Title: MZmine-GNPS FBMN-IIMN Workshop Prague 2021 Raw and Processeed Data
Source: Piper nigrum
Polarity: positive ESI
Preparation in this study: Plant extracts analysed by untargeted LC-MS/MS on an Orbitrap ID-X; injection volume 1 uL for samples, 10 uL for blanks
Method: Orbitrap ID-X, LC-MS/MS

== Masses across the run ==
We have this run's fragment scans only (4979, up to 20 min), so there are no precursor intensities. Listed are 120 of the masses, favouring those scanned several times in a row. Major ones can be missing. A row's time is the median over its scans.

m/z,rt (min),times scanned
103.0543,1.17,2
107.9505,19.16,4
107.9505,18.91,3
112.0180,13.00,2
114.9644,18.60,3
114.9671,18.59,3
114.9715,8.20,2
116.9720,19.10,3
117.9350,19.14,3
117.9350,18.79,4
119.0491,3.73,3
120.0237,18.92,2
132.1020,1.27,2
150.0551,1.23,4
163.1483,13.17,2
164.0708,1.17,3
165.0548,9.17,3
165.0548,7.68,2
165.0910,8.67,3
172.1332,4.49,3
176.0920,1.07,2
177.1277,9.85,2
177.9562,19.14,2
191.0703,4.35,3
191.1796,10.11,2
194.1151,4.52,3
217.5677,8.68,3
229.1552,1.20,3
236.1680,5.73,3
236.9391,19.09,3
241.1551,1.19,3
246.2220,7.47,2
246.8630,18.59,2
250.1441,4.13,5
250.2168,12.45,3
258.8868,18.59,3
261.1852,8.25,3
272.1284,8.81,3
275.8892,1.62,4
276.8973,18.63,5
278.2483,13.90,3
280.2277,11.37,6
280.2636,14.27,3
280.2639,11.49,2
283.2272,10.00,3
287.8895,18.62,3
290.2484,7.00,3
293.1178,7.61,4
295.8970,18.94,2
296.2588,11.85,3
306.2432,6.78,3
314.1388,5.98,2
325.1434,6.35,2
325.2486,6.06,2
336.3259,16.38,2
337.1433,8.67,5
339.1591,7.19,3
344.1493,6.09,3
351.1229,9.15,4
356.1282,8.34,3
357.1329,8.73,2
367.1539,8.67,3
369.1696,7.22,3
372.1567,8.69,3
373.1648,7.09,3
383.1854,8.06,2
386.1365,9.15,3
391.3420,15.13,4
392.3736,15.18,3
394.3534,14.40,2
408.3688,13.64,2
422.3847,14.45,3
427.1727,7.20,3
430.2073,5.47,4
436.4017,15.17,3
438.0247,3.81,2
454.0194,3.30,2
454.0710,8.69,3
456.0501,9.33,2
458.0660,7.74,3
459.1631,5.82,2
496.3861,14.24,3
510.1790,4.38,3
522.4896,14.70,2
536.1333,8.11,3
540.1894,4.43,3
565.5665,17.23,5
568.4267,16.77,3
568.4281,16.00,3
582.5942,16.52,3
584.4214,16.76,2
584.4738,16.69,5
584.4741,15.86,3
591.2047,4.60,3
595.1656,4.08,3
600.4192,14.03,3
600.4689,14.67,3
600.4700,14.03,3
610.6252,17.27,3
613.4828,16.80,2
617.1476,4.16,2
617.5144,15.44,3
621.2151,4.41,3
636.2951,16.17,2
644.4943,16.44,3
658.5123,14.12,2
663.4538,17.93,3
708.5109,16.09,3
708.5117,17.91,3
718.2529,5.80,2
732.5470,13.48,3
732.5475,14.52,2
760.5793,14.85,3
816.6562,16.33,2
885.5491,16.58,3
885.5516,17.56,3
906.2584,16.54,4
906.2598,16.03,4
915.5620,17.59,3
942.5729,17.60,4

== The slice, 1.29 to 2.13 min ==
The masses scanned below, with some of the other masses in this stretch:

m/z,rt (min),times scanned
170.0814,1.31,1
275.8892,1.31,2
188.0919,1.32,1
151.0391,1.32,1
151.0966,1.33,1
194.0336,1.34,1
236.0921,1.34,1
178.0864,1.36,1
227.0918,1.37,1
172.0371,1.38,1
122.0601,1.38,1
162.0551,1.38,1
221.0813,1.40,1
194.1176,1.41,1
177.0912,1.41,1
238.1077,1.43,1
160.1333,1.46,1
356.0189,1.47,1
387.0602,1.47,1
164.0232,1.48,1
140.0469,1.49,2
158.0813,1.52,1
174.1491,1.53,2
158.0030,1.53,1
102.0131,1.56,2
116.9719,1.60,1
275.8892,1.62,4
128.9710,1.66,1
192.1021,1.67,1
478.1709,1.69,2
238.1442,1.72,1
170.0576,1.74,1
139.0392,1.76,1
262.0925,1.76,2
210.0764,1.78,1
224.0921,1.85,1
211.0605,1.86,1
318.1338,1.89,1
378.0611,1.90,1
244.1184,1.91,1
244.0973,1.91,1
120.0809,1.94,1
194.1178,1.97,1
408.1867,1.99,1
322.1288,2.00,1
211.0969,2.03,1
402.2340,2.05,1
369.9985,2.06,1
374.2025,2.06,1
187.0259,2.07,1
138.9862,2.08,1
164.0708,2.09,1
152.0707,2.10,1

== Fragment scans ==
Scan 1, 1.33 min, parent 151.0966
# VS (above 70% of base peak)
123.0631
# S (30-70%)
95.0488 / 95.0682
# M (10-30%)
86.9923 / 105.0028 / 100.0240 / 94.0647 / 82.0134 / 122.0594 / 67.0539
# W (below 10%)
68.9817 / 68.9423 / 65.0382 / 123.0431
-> C6H15O4+; most likely C6H14O4 as [M+H]+. No structure assigned. Much of the strong signal is not assigned to this ion.

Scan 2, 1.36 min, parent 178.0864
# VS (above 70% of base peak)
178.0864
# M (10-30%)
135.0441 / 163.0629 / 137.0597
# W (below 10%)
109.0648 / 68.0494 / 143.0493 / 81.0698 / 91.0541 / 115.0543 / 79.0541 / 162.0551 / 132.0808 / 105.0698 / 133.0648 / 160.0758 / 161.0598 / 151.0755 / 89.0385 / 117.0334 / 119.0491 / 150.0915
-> The ion is C10H12NO2+. Estimated probability 1.00.
Peak assignments: 178.0864 C10H12NO2+ precursor; 163.0629 C9H9NO2+•; 162.0551 C9H8NO2+ loss of CH4; 161.0598 C10H9O2+ loss of NH3; 160.0758 C10H10NO+ loss of H2O; 151.0755 C9H11O2+ loss of HCN; 150.0915 C9H12NO+ loss of CO; 143.0493 C10H7O+ loss of H2O + NH3; 137.0597 C8H9O2+ loss of C2H3N; 135.0441 C8H7O2+ loss of C2H5N; 133.0648 C9H9O+ loss of CH3NO; 132.0808 C9H10N+ loss of CH2O2; 119.0491 C8H7O+ loss of C2H5NO; 117.0334 C8H5O+ loss of C2H7NO; 115.0543 C9H7+ loss of CH5NO2; 109.0648 C7H9O+ loss of C3H3NO; 105.0698 C8H9+ loss of C2H3NO2; 91.0541 C7H7+ loss of C3H5NO2; 89.0385 C7H5+ loss of C3H7NO2; 81.0698 C6H9+ loss of C4H3NO2; 79.0541 C6H7+ loss of C4H5NO2; 68.0494 C4H6N+

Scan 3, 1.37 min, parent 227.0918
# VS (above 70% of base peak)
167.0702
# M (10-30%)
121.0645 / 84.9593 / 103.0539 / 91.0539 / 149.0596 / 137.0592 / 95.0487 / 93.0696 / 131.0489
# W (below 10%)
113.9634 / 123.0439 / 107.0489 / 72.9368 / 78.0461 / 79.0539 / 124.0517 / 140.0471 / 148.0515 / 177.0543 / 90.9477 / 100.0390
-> C11H15O5+; most likely C11H14O5 as [M+H]+. No structure assigned. Estimated probability 0.98.
Peak assignments: 177.0543 C10H9O3+; 167.0702 C9H11O3+ loss of C2H4O2; 149.0596 C9H9O2+ loss of C2H6O3; 137.0592 C8H9O2+ loss of C3H6O3; 131.0489 C9H7O+; 123.0439 C7H7O2+; 121.0645 C8H9O+; 107.0489 C7H7O+; 103.0539 C8H7+; 95.0487 C6H7O+; 93.0696 C7H9+; 91.0539 C7H7+; 79.0539 C6H7+

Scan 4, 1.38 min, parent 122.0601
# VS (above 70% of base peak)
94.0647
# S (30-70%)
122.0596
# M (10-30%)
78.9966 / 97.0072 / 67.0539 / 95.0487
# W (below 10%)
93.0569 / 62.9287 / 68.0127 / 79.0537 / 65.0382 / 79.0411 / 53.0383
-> The ion is C7H8NO+. Estimated probability 1.00.
Peak assignments: 122.0596 C7H8NO+ precursor; 95.0487 C6H7O+ loss of HCN; 94.0647 C6H8N+ loss of CO; 79.0537 C6H7+ loss of HNCO; 68.0127 C3H2NO+ loss of C4H6; 67.0539 C5H7+ loss of C2HNO; 65.0382 C5H5+ loss of C2H3NO; 53.0383 C4H5+ loss of C3H3NO

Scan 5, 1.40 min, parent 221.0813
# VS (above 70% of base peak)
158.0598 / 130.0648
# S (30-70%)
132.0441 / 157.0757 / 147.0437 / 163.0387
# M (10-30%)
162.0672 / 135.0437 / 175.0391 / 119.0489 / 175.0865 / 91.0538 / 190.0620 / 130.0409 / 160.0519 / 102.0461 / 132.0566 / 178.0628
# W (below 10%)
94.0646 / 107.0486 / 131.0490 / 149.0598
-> The ion is C12H13O4+. Much of the strong signal is not assigned to this ion.

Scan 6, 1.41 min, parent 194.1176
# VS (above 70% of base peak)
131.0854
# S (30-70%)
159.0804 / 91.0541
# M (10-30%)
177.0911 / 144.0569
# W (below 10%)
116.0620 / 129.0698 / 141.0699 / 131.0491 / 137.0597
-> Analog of Salsolinol (CC1NCCc2cc(O)c(O)cc21); mass difference +14.0157, +CH2. 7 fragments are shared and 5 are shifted. Ion C11H16NO2+, neutral C11H15NO2. Probably one more CH2 (methylated form or homolog); the site is not known. The link is tentative.
Peak assignments: 177.0911 C11H13O2+ loss of NH3; 159.0804 C11H11O+ loss of H2O + NH3; 141.0699 C11H9+ loss of 2 H2O + NH3; 137.0597 C8H9O2+ loss of C3H7N; 131.0854 C10H11+ loss of CH5NO2; 129.0698 C10H9+; 91.0541 C7H7+

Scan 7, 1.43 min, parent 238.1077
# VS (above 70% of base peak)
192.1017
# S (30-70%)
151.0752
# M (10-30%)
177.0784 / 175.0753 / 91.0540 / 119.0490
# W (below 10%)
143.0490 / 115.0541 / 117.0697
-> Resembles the [M+H]+ spectrum of 3-Methyl-L-phenylalanine (Cc1cccc(CC(N)C(=O)O)c1, m/z 180.1019); the precursor differs by +C2H2O2. 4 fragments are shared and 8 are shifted. Ion C12H16NO4+, neutral C12H15NO4. The scaffold is a hypothesis.
Peak assignments: 192.1017 C11H14NO2+ loss of CH2O2; 177.0784 C10H11NO2+•; 175.0753 C11H11O2+ loss of CH5NO2; 151.0752 C9H11O2+ loss of C3H5NO2; 117.0697 C9H9+; 115.0541 C9H7+; 91.0540 C7H7+

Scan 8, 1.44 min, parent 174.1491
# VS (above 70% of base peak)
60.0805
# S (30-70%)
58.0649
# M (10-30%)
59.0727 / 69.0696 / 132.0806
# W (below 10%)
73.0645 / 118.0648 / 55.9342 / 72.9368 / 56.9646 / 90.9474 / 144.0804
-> The ion is C9H20NO2+. Estimated probability 0.99.
Possible structures for C9H19NO2 [M+H]+ (probability): 3-methyl-2-(trimethylammonio)pentanoate, CCC(C)C(C(=O)[O-])[N+](C)(C)C 10%; [(1S)-1-carboxy-3-methylbutyl]-trimethylazanium, CC(C)CC(C(=O)[O-])[N+](C)(C)C 3%; other 87%
Peak assignments: 73.0645 C4H9O+; 69.0696 C5H9+; 60.0805 C3H10N+; 58.0649 C3H8N+

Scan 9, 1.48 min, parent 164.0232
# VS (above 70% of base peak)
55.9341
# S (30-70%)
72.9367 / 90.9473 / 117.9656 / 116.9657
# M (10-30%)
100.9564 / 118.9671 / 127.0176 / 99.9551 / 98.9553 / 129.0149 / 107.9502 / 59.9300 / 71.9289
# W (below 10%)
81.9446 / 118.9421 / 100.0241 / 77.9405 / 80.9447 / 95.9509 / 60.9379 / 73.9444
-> Likely inorganic or metal-containing ion. Estimated probability 0.65.

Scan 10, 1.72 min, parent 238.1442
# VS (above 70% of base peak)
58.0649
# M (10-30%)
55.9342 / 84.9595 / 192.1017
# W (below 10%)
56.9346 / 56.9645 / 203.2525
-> Best ion formula, uncertain: C13H20NO3+. Estimated probability 0.72.
Peak assignments: 192.1017 C11H14NO2+ loss of C2H6O; 58.0649 C3H8N+

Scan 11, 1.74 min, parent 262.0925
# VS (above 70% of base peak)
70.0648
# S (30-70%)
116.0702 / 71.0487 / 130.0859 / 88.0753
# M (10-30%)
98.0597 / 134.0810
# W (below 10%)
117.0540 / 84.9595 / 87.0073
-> The ion is C10H16NO7+. Estimated probability 0.99.
Peak assignments: 134.0810 C5H12NO3+; 130.0859 C6H12NO2+; 117.0540 C5H9O3+; 116.0702 C5H10NO2+; 98.0597 C5H8NO+; 88.0753 C4H10NO+; 87.0073 C3H3O3+; 71.0487 C4H7O+; 70.0648 C4H8N+

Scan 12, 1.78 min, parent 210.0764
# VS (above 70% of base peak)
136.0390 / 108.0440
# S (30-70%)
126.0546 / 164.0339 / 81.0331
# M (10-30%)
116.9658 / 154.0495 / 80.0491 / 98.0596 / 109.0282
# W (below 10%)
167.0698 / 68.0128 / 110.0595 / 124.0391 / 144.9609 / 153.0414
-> C10H12NO4+; most likely C10H11NO4 as [M+H]+. No structure assigned. Estimated probability 0.72.
Peak assignments: 167.0698 C9H11O3+ loss of HNCO; 164.0339 C8H6NO3+ loss of C2H6O; 154.0495 C7H8NO3+ loss of C3H4O; 136.0390 C7H6NO2+ loss of C3H6O2; 126.0546 C6H8NO2+ loss of C4H4O2; 124.0391 C6H6NO2+ loss of C4H6O2; 110.0595 C6H8NO+; 109.0282 C6H5O2+; 108.0440 C6H6NO+; 98.0596 C5H8NO+; 81.0331 C5H5O+; 80.0491 C5H6N+; 68.0128 C3H2NO+

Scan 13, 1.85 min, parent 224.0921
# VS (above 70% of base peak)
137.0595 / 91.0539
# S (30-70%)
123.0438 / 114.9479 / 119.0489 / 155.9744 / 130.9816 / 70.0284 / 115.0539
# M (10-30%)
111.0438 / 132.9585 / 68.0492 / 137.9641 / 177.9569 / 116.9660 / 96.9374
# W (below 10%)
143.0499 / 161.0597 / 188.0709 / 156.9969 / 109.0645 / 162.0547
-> The ion is C11H14NO4+. Estimated probability 0.98.
Peak assignments: 188.0709 C11H10NO2+ loss of 2 H2O; 162.0547 C9H8NO2+ loss of C2H6O2; 161.0597 C10H9O2+ loss of CH5NO2; 137.0595 C8H9O2+ loss of C3H5NO2; 123.0438 C7H7O2+; 119.0489 C8H7O+; 115.0539 C9H7+; 111.0438 C6H7O2+; 109.0645 C7H9O+; 91.0539 C7H7+; 70.0284 C3H4NO+; 68.0492 C4H6N+

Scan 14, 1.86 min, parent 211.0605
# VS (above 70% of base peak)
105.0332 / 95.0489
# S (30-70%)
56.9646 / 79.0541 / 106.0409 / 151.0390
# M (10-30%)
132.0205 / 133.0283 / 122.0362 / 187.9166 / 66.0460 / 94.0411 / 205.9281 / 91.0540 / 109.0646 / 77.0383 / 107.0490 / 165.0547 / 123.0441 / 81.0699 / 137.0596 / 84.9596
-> C10H11O5+; most likely C10H10O5 as [M+H]+. No structure assigned. Estimated probability 0.89.
Peak assignments: 165.0547 C9H9O3+ loss of CH2O2; 151.0390 C8H7O3+ loss of C2H4O2; 137.0596 C8H9O2+ loss of C2H2O3; 133.0283 C8H5O2+ loss of C2H6O3; 123.0441 C7H7O2+ loss of C3H4O3; 122.0362 C7H6O2+•; 109.0646 C7H9O+; 107.0490 C7H7O+; 106.0409 C7H6O+•; 105.0332 C7H5O+; 95.0489 C6H7O+; 94.0411 C6H6O+•; 91.0540 C7H7+; 81.0699 C6H9+; 79.0541 C6H7+; 77.0383 C6H5+

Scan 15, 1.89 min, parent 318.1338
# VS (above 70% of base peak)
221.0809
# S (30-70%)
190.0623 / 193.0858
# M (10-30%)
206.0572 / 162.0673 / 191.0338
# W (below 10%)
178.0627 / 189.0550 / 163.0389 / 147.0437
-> Neutral formula C17H19NO5 ([M+H]+); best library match Piperlongumine, SMILES c1(OC)cc(C=CC(=O)N2CCC=CC2=O)cc(OC)c1OC.
Peak assignments: 221.0809 C12H13O4+ from *C(=O)C=Cc1cc(OC)c(OC)c(OC)c1; 206.0572 C11H10O4+•; 193.0858 C11H13O3+ from *C=Cc1cc(OC)c(OC)c(OC)c1; 191.0338 C10H7O4+; 190.0623 C11H10O3+•; 189.0550 C11H9O3+; 163.0389 C9H7O3+ caffeoyl acylium; 162.0673 C10H10O2+•; 147.0437 C9H7O2+ coumaroyl acylium

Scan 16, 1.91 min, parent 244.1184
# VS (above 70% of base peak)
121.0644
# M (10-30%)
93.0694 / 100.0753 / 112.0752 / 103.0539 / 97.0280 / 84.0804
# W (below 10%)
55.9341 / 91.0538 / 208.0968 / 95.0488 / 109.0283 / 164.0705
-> Best ion formula, uncertain: C11H18NO5+. Estimated probability 0.82.
Possible structures for C11H14O5 [M+NH4]+ (probability): CC(=O)OCC1=CC(O)C2CC(=O)OCC12 10%; Genipin, COC(=O)C1=COC(O)C2C(CO)=CCC12 6%; other 84%
Peak assignments: 208.0968 C11H14NO3+ loss of 2 H2O; 164.0705 C9H10NO2+; 121.0644 C8H9O+; 112.0752 C6H10NO+; 109.0283 C6H5O2+; 103.0539 C8H7+; 100.0753 C5H10NO+; 97.0280 C5H5O2+; 95.0488 C6H7O+; 93.0694 C7H9+; 91.0538 C7H7+; 84.0804 C5H10N+

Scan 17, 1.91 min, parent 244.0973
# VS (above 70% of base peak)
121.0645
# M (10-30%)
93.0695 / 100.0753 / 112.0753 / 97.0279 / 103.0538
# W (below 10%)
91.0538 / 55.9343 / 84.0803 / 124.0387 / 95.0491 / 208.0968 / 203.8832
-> The ion is C14H14NO3+. Estimated probability 0.99.
Peak assignments: 124.0387 C6H6NO2+; 121.0645 C8H9O+; 112.0753 C6H10NO+; 103.0538 C8H7+; 97.0279 C5H5O2+; 95.0491 C6H7O+; 93.0695 C7H9+; 91.0538 C7H7+

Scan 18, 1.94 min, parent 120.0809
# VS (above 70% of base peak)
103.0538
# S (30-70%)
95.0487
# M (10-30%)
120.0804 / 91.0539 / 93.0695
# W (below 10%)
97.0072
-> The ion is C8H10N+. Estimated probability 1.00.
Peak assignments: 120.0804 C8H10N+ precursor; 103.0538 C8H7+ loss of NH3; 93.0695 C7H9+ loss of HCN; 91.0539 C7H7+ loss of CH3N

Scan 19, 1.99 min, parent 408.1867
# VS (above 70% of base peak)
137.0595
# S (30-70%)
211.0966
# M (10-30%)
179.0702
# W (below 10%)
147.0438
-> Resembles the [M+NH4]+ spectrum of Dihydroconiferin (COc1cc(CCCO)ccc1OC1OC(CO)C(O)C(O)C1O, m/z 362.1809); the precursor differs by +CH2O2. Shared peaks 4, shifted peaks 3. That gives C17H26O10 ([M+NH4]+). The link is tentative.
Peak assignments: 211.0966 C11H15O4+; 179.0702 C10H11O3+; 137.0595 C8H9O2+

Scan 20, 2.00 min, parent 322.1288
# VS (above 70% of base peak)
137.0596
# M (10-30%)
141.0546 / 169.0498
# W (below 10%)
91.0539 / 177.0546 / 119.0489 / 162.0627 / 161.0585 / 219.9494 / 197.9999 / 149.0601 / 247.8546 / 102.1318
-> The ion is C16H20NO6+. Estimated probability 0.98.
Peak assignments: 177.0546 C10H9O3+; 169.0498 C8H9O4+; 161.0585 C10H9O2+; 149.0601 C9H9O2+; 141.0546 C7H9O3+; 137.0596 C8H9O2+; 119.0489 C8H7O+; 91.0539 C7H7+

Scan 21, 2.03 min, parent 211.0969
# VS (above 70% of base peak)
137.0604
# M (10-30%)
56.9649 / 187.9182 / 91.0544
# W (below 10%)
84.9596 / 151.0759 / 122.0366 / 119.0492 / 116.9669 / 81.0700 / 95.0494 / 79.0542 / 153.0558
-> Best ion formula, uncertain: C11H15O4+. The call may need more than this one scan.

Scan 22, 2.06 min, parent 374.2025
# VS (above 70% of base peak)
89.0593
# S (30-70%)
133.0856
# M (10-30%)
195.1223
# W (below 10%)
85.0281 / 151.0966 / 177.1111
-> [M+NH4]+ of C14H28O10; a weak lead is OCCOCCOCCOCCOC1OC(CO)C(O)C(O)C1O or something close to it. Estimated probability 0.67. Class: Organooxygen compounds.
Peak assignments: 195.1223 C8H19O5+; 177.1111 C8H17O4+; 151.0966 C6H15O4+; 133.0856 C6H13O3+; 89.0593 C4H9O2+; 85.0281 C4H5O2+

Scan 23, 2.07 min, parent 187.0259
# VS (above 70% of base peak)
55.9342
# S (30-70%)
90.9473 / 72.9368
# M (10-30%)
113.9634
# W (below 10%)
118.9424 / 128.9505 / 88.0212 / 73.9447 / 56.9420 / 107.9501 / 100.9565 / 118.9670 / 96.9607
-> Likely inorganic or metal-containing ion. Estimated probability 0.80.

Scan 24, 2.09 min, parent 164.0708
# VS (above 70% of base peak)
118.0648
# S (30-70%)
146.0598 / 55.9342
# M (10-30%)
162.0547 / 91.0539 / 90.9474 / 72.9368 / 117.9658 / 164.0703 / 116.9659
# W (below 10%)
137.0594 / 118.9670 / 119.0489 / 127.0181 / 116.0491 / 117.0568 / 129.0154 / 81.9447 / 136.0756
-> The ion is C9H10NO2+. Estimated probability 1.00.
Possible structures for C9H9NO2 [M+H]+ (probability): 3,4-dihydroisoquinoline-6,7-diol, Oc1cc2c(cc1O)CCN=C2 15%; 3,4-dihydroisoquinoline-7,8-diol, Oc1ccc2c(c1O)C=NCC2 7%; other 78%
Peak assignments: 164.0703 C9H10NO2+ precursor; 146.0598 C9H8NO+ loss of H2O; 137.0594 C8H9O2+ loss of HCN; 136.0756 C8H10NO+ loss of CO; 119.0489 C8H7O+ loss of CH3NO; 118.0648 C8H8N+ loss of CH2O2; 116.0491 C8H6N+ loss of CH4O2; 91.0539 C7H7+ loss of C2H3NO2

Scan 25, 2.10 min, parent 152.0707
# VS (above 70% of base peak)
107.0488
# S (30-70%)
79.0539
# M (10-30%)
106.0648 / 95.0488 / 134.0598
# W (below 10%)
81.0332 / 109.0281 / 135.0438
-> The ion is C8H10NO2+. Estimated probability 1.00.
Possible structures for C8H11NO3 [M+H-H2O]+ (probability): Norepinephrine, NCC(O)c1ccc(O)c(O)c1 38%; 2-(2-amino-1-hydroxyethyl)benzene-1,4-diol, NCC(O)c1cc(O)ccc1O 3%; other 59%
Peak assignments: 135.0438 C8H7O2+ loss of NH3; 134.0598 C8H8NO+ loss of H2O; 109.0281 C6H5O2+ loss of C2H5N; 107.0488 C7H7O+ loss of CH3NO; 106.0648 C7H8N+ loss of CH2O2; 95.0488 C6H7O+ loss of C2H3NO; 81.0332 C5H5O+ loss of C3H5NO; 79.0539 C6H7+ loss of C2H3NO2

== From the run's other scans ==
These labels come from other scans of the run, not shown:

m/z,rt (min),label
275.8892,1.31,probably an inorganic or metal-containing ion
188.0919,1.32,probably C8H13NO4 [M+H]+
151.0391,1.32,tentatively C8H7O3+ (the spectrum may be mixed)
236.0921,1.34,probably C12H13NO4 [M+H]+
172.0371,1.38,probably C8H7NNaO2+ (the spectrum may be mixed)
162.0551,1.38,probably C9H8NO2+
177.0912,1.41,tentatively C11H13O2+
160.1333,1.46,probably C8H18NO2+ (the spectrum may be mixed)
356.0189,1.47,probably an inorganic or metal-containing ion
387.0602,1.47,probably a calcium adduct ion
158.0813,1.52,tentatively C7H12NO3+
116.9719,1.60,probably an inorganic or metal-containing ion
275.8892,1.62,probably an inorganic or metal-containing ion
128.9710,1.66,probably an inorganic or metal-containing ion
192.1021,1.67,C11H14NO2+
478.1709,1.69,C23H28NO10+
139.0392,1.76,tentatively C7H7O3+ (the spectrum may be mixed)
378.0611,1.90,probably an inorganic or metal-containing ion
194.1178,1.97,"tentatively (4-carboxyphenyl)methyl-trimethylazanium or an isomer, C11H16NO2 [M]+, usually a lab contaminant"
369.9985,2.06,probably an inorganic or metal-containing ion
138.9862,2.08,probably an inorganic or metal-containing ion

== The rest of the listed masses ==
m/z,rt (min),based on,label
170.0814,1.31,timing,probably [M+H-H2O]+ of the molecule that gives 188.0919 (C8H13NO4)
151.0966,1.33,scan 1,probably C6H14O4 [M+H]+ (the spectrum may be mixed)
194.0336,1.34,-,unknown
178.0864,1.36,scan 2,C10H12NO2+
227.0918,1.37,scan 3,probably C11H14O5 [M+H]+
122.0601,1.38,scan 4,C7H8NO+
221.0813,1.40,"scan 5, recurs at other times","probably C12H13O4+ (the spectrum may be mixed) (perhaps background, or a peak's tail)"
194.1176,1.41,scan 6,C11H16NO2+
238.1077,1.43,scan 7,probably C12H15NO4 [M+H]+
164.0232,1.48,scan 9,probably an inorganic or metal-containing ion
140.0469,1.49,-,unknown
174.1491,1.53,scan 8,C9H20NO2+
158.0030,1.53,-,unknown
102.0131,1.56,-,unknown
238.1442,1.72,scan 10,tentatively C13H20NO3+
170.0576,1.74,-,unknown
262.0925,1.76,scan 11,C10H16NO7+
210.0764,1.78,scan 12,probably C10H11NO4 [M+H]+
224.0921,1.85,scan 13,C11H14NO4+
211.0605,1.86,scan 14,probably C10H10O5 [M+H]+
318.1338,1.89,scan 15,"putatively Piperlongumine, C17H19NO5 [M+H]+"
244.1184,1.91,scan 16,tentatively C11H18NO5+
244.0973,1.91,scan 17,C14H14NO3+
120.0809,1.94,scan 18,C8H10N+
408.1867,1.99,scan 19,probably C17H26O10 [M+NH4]+
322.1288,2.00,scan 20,C16H20NO6+
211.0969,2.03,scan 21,tentatively C11H15O4+
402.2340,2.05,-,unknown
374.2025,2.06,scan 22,"tentatively OCCOCCOCCOCCOC1OC(CO)C(O)C(O)C1O or an isomer, C14H28O10 [M+NH4]+, usually a lab contaminant"
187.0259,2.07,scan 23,probably an inorganic or metal-containing ion
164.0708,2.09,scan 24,C9H10NO2+
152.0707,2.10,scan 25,C8H10NO2+

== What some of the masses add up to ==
- At 1.32 min, 2 masses probably come from one molecule, C8H13NO4: 188.0919 [M+H]+ and 170.0814 [M+H-H2O]+.